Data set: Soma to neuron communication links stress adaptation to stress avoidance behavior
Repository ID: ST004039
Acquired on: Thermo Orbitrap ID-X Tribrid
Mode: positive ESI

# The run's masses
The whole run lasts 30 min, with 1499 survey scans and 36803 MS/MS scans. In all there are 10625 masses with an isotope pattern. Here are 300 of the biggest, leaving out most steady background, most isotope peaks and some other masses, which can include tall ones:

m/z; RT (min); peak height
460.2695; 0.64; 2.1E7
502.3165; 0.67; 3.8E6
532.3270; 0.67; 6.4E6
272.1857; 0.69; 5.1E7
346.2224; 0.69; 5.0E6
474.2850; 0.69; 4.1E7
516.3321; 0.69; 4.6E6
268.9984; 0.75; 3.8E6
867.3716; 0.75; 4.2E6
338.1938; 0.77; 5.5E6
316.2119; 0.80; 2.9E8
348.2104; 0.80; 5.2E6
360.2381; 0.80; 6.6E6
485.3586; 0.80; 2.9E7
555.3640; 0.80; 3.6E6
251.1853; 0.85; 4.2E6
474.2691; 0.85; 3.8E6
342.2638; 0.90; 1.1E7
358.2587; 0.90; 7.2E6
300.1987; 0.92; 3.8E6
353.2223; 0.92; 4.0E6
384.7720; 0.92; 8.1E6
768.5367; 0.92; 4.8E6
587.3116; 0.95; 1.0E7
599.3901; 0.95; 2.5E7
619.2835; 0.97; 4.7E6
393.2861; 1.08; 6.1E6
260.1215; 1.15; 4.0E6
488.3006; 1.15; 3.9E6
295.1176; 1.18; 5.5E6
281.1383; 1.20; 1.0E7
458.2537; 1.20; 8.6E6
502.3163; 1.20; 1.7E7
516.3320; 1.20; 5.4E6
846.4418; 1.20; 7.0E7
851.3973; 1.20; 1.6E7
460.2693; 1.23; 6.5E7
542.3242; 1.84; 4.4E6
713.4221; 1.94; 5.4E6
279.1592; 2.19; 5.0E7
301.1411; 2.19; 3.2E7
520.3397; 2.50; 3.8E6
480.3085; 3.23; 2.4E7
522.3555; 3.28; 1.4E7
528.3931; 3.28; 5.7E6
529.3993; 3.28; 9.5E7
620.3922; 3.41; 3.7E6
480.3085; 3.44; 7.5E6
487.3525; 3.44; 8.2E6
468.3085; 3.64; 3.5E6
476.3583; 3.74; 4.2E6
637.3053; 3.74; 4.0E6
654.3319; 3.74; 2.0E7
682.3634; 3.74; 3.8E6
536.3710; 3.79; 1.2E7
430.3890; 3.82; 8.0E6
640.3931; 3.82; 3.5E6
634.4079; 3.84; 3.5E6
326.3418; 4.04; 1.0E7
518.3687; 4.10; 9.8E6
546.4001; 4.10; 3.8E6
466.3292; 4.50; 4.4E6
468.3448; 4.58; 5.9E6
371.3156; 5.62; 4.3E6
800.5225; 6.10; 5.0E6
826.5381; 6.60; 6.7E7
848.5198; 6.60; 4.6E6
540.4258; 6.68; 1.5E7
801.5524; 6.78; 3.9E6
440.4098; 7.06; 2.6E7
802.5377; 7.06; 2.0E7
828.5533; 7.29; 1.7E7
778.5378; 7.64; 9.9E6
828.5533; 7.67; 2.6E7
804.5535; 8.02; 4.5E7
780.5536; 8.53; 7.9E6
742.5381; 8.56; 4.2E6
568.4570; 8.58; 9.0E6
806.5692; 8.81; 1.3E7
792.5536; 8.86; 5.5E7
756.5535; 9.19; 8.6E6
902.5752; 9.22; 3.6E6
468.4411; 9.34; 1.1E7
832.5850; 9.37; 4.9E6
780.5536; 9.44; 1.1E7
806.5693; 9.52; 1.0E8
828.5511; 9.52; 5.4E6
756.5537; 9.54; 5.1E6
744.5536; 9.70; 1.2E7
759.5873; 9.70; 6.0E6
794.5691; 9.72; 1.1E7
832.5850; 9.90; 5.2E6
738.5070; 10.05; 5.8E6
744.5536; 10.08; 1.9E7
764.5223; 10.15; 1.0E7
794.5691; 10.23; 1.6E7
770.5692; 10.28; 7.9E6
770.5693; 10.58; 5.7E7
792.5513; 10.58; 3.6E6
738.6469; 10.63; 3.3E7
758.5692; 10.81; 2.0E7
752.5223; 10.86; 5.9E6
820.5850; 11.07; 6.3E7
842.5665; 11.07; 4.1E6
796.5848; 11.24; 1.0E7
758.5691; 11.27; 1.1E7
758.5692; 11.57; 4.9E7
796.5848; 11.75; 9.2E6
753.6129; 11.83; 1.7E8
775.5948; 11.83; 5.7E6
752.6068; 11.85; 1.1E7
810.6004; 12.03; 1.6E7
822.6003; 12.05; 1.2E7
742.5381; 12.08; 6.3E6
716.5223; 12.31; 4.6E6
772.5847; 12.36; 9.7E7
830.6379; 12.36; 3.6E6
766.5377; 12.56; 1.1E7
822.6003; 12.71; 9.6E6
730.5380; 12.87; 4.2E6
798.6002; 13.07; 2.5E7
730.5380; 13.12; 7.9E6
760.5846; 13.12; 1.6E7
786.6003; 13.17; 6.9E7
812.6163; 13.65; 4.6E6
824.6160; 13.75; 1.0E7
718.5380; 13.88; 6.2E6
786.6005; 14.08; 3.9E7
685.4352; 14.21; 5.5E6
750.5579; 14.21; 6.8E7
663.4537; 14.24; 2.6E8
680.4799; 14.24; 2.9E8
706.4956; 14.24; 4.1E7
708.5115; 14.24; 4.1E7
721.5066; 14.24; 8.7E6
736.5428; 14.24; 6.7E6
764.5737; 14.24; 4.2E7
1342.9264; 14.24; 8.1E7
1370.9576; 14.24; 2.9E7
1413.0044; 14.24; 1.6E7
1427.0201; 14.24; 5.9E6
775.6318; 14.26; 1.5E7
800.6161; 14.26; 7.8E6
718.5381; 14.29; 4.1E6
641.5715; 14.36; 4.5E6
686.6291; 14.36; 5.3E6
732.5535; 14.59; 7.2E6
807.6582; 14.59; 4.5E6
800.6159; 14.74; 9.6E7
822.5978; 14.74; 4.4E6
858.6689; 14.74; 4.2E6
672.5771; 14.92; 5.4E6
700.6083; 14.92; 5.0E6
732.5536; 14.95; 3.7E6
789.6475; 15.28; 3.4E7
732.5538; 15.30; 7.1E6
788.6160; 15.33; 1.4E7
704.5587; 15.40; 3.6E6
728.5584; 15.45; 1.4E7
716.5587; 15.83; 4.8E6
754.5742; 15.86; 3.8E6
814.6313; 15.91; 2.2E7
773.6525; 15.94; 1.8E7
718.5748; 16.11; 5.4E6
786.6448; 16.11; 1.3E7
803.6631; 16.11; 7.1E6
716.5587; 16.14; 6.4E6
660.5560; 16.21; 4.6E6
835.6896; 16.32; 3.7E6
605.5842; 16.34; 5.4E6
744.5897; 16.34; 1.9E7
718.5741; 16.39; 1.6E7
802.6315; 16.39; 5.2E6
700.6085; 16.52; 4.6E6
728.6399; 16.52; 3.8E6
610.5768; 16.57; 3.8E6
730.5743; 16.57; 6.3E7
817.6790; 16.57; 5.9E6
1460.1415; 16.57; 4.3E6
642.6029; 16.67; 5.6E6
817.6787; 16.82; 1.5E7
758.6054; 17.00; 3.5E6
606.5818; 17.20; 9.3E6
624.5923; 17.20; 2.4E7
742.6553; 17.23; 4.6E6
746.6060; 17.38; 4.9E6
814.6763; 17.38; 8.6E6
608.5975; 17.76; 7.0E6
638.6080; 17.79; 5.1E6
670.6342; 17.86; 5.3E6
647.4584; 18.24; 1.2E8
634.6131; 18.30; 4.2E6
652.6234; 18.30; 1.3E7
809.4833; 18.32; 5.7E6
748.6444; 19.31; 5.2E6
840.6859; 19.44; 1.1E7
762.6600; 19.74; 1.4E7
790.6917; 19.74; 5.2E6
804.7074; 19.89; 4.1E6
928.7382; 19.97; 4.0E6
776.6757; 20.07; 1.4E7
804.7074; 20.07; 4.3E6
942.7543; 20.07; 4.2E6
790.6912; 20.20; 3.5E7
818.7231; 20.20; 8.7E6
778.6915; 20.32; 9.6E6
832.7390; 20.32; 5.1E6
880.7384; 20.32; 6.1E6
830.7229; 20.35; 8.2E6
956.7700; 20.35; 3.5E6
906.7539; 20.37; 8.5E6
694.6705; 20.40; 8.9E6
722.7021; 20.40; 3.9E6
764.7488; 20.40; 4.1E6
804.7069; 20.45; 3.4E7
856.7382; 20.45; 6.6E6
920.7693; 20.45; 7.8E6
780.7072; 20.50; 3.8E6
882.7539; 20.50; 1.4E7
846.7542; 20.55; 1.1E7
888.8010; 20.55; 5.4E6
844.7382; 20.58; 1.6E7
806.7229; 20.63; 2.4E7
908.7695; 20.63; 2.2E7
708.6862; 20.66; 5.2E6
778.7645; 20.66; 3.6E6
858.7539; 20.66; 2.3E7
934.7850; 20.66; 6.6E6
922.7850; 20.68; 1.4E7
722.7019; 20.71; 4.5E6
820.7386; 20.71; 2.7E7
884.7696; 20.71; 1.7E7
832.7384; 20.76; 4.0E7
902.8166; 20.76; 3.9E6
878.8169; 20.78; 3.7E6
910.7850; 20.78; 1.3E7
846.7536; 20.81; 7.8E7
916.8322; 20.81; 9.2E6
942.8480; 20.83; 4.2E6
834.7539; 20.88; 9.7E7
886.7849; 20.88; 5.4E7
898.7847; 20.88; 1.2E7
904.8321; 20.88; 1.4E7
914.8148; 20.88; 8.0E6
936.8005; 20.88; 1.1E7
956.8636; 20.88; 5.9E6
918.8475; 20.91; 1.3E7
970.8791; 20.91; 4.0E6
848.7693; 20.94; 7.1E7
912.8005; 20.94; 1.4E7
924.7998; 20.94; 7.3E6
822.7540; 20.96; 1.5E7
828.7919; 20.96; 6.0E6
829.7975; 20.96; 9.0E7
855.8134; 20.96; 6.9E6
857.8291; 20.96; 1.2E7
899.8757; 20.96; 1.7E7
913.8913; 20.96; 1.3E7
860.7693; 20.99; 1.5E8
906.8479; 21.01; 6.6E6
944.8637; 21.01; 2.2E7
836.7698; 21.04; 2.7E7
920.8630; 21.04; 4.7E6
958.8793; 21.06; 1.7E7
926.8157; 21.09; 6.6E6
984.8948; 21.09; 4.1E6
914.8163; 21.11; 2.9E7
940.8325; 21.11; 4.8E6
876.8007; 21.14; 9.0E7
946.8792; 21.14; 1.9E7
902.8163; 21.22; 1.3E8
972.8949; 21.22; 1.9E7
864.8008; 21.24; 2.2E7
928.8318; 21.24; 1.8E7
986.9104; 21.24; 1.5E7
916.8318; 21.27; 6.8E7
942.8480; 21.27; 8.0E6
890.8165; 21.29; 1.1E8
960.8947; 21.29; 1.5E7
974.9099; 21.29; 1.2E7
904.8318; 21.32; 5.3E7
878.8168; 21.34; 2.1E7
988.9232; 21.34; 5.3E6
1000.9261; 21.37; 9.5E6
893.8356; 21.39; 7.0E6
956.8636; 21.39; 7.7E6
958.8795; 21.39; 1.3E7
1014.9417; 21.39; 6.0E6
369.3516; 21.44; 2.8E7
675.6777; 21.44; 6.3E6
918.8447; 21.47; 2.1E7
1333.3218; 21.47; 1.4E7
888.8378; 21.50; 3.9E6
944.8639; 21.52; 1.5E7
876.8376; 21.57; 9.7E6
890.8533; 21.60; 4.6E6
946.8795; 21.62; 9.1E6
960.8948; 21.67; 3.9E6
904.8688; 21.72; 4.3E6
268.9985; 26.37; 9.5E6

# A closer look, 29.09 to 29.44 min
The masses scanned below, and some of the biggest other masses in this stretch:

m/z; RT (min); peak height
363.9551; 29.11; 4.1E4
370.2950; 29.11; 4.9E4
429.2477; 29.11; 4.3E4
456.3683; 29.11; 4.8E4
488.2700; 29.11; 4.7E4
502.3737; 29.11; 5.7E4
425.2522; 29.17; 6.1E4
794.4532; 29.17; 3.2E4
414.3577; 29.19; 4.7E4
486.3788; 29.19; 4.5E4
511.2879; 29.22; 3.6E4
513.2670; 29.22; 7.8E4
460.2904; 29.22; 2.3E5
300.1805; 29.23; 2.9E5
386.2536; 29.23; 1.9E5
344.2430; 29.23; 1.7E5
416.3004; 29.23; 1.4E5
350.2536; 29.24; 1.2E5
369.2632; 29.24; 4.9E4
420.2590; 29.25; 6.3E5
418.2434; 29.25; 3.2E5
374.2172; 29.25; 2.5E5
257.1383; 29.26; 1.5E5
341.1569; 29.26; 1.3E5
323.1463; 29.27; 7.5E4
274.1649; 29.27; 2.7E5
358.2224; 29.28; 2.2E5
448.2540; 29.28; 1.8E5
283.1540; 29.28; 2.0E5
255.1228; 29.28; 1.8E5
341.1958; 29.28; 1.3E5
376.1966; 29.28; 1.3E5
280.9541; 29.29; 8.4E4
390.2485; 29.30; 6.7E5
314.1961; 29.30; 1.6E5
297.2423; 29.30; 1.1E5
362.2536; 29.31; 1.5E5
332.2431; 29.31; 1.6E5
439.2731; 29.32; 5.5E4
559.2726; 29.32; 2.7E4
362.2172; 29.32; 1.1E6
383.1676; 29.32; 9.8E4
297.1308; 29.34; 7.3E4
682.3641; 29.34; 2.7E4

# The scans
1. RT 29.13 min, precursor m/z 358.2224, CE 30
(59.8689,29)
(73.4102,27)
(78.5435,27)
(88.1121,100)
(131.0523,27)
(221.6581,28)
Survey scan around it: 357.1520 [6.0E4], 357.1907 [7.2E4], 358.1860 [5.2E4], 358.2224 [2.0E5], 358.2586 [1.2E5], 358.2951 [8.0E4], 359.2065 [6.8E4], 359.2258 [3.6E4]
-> Ion formula probably C18H32NO6+. A better scan would help confirm this. Much of the strong signal is not assigned to this ion. The spectrum may be mixed.

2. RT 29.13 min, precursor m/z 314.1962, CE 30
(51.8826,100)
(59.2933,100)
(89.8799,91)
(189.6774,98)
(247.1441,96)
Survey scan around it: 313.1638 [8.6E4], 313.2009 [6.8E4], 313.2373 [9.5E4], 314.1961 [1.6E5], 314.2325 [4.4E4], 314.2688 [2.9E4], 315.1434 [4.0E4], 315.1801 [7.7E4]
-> Ion formula probably C16H28NO5+. A better scan would help confirm this. Much of the strong signal is not assigned to this ion. The spectrum may be mixed.

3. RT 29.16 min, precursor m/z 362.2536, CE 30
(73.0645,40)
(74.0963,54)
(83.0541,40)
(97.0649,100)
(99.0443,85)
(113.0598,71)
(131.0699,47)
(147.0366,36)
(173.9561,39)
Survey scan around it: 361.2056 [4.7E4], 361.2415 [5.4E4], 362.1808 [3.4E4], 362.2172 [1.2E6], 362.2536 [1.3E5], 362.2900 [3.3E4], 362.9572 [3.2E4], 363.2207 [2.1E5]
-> Ion formula probably C18H36NO6+. The spectrum may be mixed.
Annotated peaks: 73.0645 C4H9O+; 74.0963 C4H12N+; 97.0649 C6H9O+; 99.0443 C5H7O2+; 113.0598 C6H9O2+; 131.0699 C6H11O3+

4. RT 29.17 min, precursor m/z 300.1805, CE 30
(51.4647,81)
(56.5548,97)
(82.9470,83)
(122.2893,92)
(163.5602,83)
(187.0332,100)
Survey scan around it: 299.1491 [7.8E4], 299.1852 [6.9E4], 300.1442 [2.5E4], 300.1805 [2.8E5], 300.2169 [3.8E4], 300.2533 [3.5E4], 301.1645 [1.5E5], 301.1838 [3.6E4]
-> Ion formula probably C15H26NO5+. A better scan would help confirm this. Much of the strong signal is not assigned to this ion.

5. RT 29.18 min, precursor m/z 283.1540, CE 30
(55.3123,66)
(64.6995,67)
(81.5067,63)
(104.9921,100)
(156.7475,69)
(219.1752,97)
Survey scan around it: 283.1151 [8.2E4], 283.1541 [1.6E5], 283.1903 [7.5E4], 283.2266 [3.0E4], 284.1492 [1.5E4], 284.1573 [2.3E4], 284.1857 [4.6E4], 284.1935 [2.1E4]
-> Ion formula probably C15H23O5+. Another ion of the same compound would help confirm this. Much of the strong signal is not assigned to this ion. The spectrum may be mixed.

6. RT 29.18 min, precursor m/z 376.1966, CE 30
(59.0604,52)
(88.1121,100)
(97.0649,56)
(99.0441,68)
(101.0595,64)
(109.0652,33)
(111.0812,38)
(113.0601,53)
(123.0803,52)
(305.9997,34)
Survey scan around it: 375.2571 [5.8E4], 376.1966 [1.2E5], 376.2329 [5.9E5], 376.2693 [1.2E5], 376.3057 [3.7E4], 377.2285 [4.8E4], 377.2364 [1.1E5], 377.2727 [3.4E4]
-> Ion formula probably C17H30NO8+. The spectrum may be mixed.
Annotated peaks: 97.0649 C6H9O+; 99.0441 C5H7O2+; 101.0595 C5H9O2+; 109.0652 C7H9O+; 111.0812 C7H11O+; 113.0601 C6H9O2+; 123.0803 C8H11O+

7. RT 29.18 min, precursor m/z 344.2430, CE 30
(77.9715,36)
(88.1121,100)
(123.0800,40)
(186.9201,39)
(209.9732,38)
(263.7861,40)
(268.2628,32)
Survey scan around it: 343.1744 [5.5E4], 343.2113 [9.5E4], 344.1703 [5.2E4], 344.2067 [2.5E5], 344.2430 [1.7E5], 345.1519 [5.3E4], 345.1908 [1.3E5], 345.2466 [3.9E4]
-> Ion formula probably C18H34NO5+. The spectrum may be mixed.
Annotated peaks: 88.1121 C5H14N+; 123.0800 C8H11O+

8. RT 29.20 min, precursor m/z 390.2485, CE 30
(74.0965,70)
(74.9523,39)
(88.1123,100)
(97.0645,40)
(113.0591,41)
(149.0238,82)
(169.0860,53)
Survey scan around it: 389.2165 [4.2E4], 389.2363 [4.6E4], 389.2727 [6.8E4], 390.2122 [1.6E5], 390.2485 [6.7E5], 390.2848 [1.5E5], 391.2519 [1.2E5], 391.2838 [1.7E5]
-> Ion formula probably C19H36NO7+.
Annotated peaks: 74.0965 C4H12N+; 88.1123 C5H14N+; 97.0645 C6H9O+; 113.0591 C6H9O2+; 149.0238 C8H5O3+; 169.0860 C9H13O3+

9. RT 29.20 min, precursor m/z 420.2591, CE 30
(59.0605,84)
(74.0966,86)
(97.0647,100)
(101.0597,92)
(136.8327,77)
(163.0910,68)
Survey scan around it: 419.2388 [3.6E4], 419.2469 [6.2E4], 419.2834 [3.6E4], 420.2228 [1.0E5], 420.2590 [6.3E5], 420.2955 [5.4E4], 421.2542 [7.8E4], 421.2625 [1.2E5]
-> Ion formula probably C20H38NO8+. A better scan would help confirm this.
Annotated peaks: 97.0647 C6H9O+; 101.0597 C5H9O2+

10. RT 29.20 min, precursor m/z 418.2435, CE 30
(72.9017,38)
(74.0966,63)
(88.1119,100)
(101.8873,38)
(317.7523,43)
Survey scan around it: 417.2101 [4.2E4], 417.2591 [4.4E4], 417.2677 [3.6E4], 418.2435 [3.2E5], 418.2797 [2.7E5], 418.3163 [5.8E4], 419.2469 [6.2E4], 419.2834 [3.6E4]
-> Ion formula probably C20H36NO8+. Another ion of the same compound would help confirm this. The spectrum may be mixed.
Annotated peaks: 74.0966 C4H12N+; 88.1119 C5H14N+

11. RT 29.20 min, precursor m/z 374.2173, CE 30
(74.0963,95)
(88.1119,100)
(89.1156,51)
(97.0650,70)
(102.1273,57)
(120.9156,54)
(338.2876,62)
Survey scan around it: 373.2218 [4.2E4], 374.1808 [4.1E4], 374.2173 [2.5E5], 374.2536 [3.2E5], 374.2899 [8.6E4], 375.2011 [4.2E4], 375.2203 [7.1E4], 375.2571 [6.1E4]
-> Ion formula probably C18H32NO7+. A better scan would help confirm this. The spectrum may be mixed.
Annotated peaks: 74.0963 C4H12N+; 88.1119 C5H14N+; 97.0650 C6H9O+; 102.1273 C6H16N+

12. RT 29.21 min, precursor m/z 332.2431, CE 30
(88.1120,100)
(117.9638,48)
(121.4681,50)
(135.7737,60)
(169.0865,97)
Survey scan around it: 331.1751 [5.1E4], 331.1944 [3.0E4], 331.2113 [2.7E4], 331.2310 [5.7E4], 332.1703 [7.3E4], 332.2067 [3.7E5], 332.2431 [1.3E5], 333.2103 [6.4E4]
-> Ion formula probably C17H34NO5+. A better scan would help confirm this. The spectrum may be mixed.
Annotated peaks: 88.1120 C5H14N+; 169.0865 C9H13O3+

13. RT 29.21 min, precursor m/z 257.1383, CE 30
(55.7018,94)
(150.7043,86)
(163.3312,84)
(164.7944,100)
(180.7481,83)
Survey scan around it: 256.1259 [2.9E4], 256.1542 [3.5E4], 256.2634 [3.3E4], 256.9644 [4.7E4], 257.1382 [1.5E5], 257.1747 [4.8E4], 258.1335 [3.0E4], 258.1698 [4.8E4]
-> Ion formula probably C13H21O5+. Another ion of the same compound would help confirm this. Much of the strong signal is not assigned to this ion.

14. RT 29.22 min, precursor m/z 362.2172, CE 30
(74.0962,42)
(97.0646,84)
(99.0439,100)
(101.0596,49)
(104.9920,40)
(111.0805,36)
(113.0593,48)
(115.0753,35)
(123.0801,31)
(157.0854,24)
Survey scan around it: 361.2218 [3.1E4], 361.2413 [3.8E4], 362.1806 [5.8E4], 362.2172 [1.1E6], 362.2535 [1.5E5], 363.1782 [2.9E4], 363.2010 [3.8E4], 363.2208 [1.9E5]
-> Ion formula probably C17H32NO7+.
Annotated peaks: 97.0646 C6H9O+; 99.0439 C5H7O2+; 101.0596 C5H9O2+; 111.0805 C7H11O+; 113.0593 C6H9O2+; 115.0753 C6H11O2+; 123.0801 C8H11O+; 157.0854 C8H13O3+

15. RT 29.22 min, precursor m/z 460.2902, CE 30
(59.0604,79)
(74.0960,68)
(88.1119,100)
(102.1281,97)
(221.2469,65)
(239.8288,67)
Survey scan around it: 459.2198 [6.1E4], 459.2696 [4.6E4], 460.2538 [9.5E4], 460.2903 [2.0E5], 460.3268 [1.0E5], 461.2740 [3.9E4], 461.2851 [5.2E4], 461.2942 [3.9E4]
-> Ion formula probably C23H42NO8+. A better scan would help confirm this. The spectrum may be mixed.
Annotated peaks: 74.0960 C4H12N+; 88.1119 C5H14N+; 102.1281 C6H16N+

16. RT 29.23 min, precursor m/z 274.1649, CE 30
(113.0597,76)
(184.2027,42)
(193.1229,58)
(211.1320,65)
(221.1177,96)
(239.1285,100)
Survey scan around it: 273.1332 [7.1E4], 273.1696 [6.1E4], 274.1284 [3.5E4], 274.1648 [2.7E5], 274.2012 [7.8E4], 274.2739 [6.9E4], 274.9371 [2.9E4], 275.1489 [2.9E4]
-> C13H24NO5+; most likely C13H20O5 as [M+NH4]+. No structure assigned.
Annotated peaks: 113.0597 C6H9O2+ (loss of C7H15NO3); 193.1229 C12H17O2+; 211.1320 C12H19O3+ (loss of CH5NO2); 221.1177 C13H17O3+ (loss of 2 H2O + NH3)

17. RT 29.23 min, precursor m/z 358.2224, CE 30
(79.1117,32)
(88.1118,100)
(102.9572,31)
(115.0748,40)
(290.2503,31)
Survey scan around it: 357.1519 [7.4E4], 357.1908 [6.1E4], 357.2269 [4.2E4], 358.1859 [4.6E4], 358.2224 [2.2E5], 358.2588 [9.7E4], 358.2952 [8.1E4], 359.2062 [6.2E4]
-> Ion formula probably C18H32NO6+. A better scan would help confirm this. The spectrum may be mixed.
Annotated peaks: 88.1118 C5H14N+; 115.0748 C6H11O2+

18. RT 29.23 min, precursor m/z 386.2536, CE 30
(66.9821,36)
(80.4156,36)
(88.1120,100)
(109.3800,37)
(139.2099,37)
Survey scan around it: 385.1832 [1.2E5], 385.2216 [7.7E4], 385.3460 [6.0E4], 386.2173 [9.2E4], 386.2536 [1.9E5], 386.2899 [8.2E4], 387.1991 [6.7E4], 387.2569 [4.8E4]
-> Ion formula probably C20H36NO6+. A better scan would help confirm this. Much of the strong signal is not assigned to this ion. The spectrum may be mixed.

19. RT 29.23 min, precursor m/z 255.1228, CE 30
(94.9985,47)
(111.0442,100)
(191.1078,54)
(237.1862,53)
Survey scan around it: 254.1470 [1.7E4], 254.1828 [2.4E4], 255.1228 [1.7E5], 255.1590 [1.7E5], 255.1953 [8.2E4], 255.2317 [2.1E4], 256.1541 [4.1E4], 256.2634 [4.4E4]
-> Ion formula probably C13H19O5+. The spectrum may be mixed.

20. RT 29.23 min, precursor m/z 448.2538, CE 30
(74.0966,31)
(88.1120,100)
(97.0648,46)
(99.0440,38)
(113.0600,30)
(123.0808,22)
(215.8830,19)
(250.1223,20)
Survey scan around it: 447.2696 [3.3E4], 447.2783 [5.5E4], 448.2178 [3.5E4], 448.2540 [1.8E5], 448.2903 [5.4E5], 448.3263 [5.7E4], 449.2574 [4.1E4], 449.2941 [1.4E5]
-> By mass alone: 113.0600 C6H9O2+, 99.0440 C5H7O2+, 97.0648 C6H9O+, 88.1120 C5H14N+, 74.0966 C4H12N+. No formula scored well. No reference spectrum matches. The spectrum may be mixed.

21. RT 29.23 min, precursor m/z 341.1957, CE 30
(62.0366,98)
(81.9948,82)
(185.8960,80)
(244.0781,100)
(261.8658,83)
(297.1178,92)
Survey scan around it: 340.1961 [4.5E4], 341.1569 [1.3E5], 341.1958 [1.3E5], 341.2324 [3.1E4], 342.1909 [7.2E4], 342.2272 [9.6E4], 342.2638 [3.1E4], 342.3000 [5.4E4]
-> Ion formula probably C18H29O6+. A better scan would help confirm this. Much of the strong signal is not assigned to this ion. The spectrum may be mixed.

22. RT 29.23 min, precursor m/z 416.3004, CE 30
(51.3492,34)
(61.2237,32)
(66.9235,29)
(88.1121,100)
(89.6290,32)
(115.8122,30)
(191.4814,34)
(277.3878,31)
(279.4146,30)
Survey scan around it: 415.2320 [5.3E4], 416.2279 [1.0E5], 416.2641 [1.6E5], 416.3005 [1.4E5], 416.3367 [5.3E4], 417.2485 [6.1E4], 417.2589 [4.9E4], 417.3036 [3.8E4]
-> Ion formula probably C22H42NO6+. A better scan would help confirm this. Much of the strong signal is not assigned to this ion. The spectrum may be mixed.

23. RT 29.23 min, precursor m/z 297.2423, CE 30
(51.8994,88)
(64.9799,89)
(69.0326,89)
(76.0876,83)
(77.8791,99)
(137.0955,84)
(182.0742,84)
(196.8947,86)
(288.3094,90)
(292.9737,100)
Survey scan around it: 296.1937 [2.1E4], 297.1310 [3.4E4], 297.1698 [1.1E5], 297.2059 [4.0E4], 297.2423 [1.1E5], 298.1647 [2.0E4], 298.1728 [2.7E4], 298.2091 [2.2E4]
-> Ion formula probably C18H33O3+. Much of the strong signal is not assigned to this ion. The spectrum may be mixed.

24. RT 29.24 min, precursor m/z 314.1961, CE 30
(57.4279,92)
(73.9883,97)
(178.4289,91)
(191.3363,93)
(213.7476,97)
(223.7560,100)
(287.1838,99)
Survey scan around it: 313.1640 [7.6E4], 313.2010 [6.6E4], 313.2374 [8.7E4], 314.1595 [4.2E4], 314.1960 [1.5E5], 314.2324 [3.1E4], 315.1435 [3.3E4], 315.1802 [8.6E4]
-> Ion formula probably C16H28NO5+. A better scan would help confirm this. Much of the strong signal is not assigned to this ion.

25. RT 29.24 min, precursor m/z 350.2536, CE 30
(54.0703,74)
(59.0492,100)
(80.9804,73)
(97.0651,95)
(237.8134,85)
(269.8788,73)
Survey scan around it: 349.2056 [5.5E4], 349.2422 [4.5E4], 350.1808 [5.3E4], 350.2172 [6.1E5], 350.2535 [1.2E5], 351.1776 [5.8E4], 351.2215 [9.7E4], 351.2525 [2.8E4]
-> Ion formula probably C17H36NO6+. A better scan would help confirm this. The spectrum may be mixed.

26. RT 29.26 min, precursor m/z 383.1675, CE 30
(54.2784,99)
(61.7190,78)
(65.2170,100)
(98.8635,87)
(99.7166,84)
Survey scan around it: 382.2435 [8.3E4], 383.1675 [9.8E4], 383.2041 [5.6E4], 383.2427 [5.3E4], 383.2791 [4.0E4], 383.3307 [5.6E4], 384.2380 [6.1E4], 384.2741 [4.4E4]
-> Ion formula probably C17H28NaO8+. Another ion of the same compound would help confirm this. Much of the strong signal is not assigned to this ion. The spectrum may be mixed.

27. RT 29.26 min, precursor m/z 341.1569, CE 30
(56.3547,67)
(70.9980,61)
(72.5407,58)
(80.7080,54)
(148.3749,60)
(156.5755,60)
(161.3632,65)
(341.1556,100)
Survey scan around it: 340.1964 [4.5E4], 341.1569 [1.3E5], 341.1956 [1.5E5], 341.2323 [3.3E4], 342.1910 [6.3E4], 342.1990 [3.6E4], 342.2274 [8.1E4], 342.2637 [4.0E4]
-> Ion formula probably C15H26NaO7+. Another ion of the same compound would help confirm this. Much of the strong signal is not assigned to this ion. The spectrum may be mixed.

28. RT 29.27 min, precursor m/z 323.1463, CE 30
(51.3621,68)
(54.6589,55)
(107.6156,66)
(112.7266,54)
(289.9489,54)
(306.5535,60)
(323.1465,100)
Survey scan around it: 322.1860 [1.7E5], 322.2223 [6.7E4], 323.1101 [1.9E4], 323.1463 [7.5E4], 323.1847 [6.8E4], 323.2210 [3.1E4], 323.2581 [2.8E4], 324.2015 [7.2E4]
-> The ion is C15H24NaO6+. Another ion of the same compound would help confirm this. Much of the strong signal is not assigned to this ion. The spectrum may be mixed.

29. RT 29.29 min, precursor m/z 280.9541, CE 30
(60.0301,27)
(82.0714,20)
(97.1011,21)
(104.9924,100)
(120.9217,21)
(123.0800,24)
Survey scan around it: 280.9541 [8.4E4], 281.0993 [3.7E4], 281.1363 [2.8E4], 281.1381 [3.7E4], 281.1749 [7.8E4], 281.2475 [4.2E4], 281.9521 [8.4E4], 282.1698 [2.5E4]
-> No formula scored well. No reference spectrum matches. The spectrum may be mixed.

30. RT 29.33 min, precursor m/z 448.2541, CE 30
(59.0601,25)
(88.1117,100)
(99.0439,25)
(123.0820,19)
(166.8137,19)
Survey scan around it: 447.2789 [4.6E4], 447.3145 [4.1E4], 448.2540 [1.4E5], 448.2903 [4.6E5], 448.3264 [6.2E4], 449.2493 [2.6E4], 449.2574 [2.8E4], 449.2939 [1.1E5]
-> By mass alone: 99.0439 C5H7O2+, 88.1117 C5H14N+, 59.0601 C2H7N2+. No formula scored well. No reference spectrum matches. The spectrum may be mixed.

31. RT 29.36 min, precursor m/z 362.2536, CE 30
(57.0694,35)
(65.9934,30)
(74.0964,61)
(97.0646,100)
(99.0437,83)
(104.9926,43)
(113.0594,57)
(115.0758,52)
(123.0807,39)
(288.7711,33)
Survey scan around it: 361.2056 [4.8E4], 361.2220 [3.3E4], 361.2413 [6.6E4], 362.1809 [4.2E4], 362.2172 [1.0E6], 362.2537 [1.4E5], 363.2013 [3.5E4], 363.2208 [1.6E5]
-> Ion formula probably C18H36NO6+. The spectrum may be mixed.
Annotated peaks: 57.0694 C4H9+; 74.0964 C4H12N+; 97.0646 C6H9O+; 99.0437 C5H7O2+; 113.0594 C6H9O2+; 115.0758 C6H11O2+; 123.0807 C8H11O+

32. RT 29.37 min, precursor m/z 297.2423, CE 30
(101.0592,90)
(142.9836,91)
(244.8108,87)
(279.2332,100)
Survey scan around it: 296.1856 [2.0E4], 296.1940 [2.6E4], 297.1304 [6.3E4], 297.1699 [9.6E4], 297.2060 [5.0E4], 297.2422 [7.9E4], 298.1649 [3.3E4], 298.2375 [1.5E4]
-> Ion formula probably C18H33O3+. The spectrum may be mixed.

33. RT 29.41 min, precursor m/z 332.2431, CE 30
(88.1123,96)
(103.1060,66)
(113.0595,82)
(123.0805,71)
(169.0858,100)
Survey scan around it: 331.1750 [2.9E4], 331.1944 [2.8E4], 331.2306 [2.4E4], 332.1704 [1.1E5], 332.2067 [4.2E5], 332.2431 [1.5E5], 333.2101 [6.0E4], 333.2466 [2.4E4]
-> Ion formula probably C17H34NO5+. The spectrum may be mixed.
Annotated peaks: 88.1123 C5H14N+; 113.0595 C6H9O2+; 123.0805 C8H11O+; 169.0858 C9H13O3+

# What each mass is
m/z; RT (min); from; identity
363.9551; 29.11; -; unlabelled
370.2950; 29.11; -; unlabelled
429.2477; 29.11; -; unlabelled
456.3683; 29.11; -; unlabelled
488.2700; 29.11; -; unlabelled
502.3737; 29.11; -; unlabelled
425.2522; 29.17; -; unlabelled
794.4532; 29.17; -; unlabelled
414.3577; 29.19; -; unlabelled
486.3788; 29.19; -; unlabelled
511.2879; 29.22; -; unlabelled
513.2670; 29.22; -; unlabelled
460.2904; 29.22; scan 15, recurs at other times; tentatively C23H42NO8+ (the spectrum may be mixed) (perhaps background, or a peak's tail)
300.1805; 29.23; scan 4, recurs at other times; tentatively C15H26NO5+ (the spectrum may be mixed) (perhaps background, or a peak's tail)
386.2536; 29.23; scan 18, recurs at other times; tentatively C20H36NO6+ (the spectrum may be mixed) (perhaps background, or a peak's tail)
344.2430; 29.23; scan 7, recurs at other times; tentatively C18H34NO5+ (the spectrum may be mixed) (perhaps background, or a peak's tail)
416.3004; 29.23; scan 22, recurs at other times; tentatively C22H42NO6+ (the spectrum may be mixed) (perhaps background, or a peak's tail)
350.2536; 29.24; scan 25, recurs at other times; tentatively C17H36NO6+ (the spectrum may be mixed) (perhaps background, or a peak's tail)
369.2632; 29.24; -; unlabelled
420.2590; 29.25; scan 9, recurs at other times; tentatively C20H38NO8+ (perhaps background, or a peak's tail)
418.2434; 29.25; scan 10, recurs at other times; tentatively C20H36NO8+ (the spectrum may be mixed) (perhaps background, or a peak's tail)
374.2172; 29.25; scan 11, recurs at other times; tentatively C18H32NO7+ (the spectrum may be mixed) (perhaps background, or a peak's tail)
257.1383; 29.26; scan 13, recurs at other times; tentatively C13H21O5+ (the spectrum may be mixed) (perhaps background, or a peak's tail)
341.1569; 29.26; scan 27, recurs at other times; tentatively C15H26NaO7+ (the spectrum may be mixed) (perhaps background, or a peak's tail)
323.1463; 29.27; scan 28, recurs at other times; probably C15H24NaO6+ (the spectrum may be mixed) (perhaps background, or a peak's tail)
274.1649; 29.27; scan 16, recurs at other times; probably C13H20O5 [M+NH4]+ (perhaps background, or a peak's tail)
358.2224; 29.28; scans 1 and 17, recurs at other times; tentatively C18H32NO6+ (the spectrum may be mixed) (perhaps background, or a peak's tail)
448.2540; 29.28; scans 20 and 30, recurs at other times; unlabelled (perhaps background, or a peak's tail)
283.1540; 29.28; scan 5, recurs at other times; tentatively C15H23O5+ (the spectrum may be mixed) (perhaps background, or a peak's tail)
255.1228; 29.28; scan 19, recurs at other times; tentatively C13H19O5+ (the spectrum may be mixed) (perhaps background, or a peak's tail)
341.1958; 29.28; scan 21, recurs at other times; tentatively C18H29O6+ (the spectrum may be mixed) (perhaps background, or a peak's tail)
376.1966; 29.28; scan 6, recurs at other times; tentatively C17H30NO8+ (the spectrum may be mixed) (perhaps background, or a peak's tail)
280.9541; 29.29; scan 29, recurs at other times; unlabelled (perhaps background, or a peak's tail)
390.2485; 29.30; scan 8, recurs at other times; tentatively C19H36NO7+ (perhaps background, or a peak's tail)
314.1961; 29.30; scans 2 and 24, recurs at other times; tentatively C16H28NO5+ (the spectrum may be mixed) (perhaps background, or a peak's tail)
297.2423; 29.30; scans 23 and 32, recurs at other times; tentatively C18H33O3+ (the spectrum may be mixed) (perhaps background, or a peak's tail)
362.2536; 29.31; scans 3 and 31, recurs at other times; tentatively C18H36NO6+ (the spectrum may be mixed) (perhaps background, or a peak's tail)
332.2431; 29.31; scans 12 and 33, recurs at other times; tentatively C17H34NO5+ (the spectrum may be mixed) (perhaps background, or a peak's tail)
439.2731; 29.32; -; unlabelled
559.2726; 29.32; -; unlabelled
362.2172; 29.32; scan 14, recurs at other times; tentatively C17H32NO7+ (perhaps background, or a peak's tail)
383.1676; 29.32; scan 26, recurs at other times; tentatively C17H28NaO8+ (the spectrum may be mixed) (perhaps background, or a peak's tail)
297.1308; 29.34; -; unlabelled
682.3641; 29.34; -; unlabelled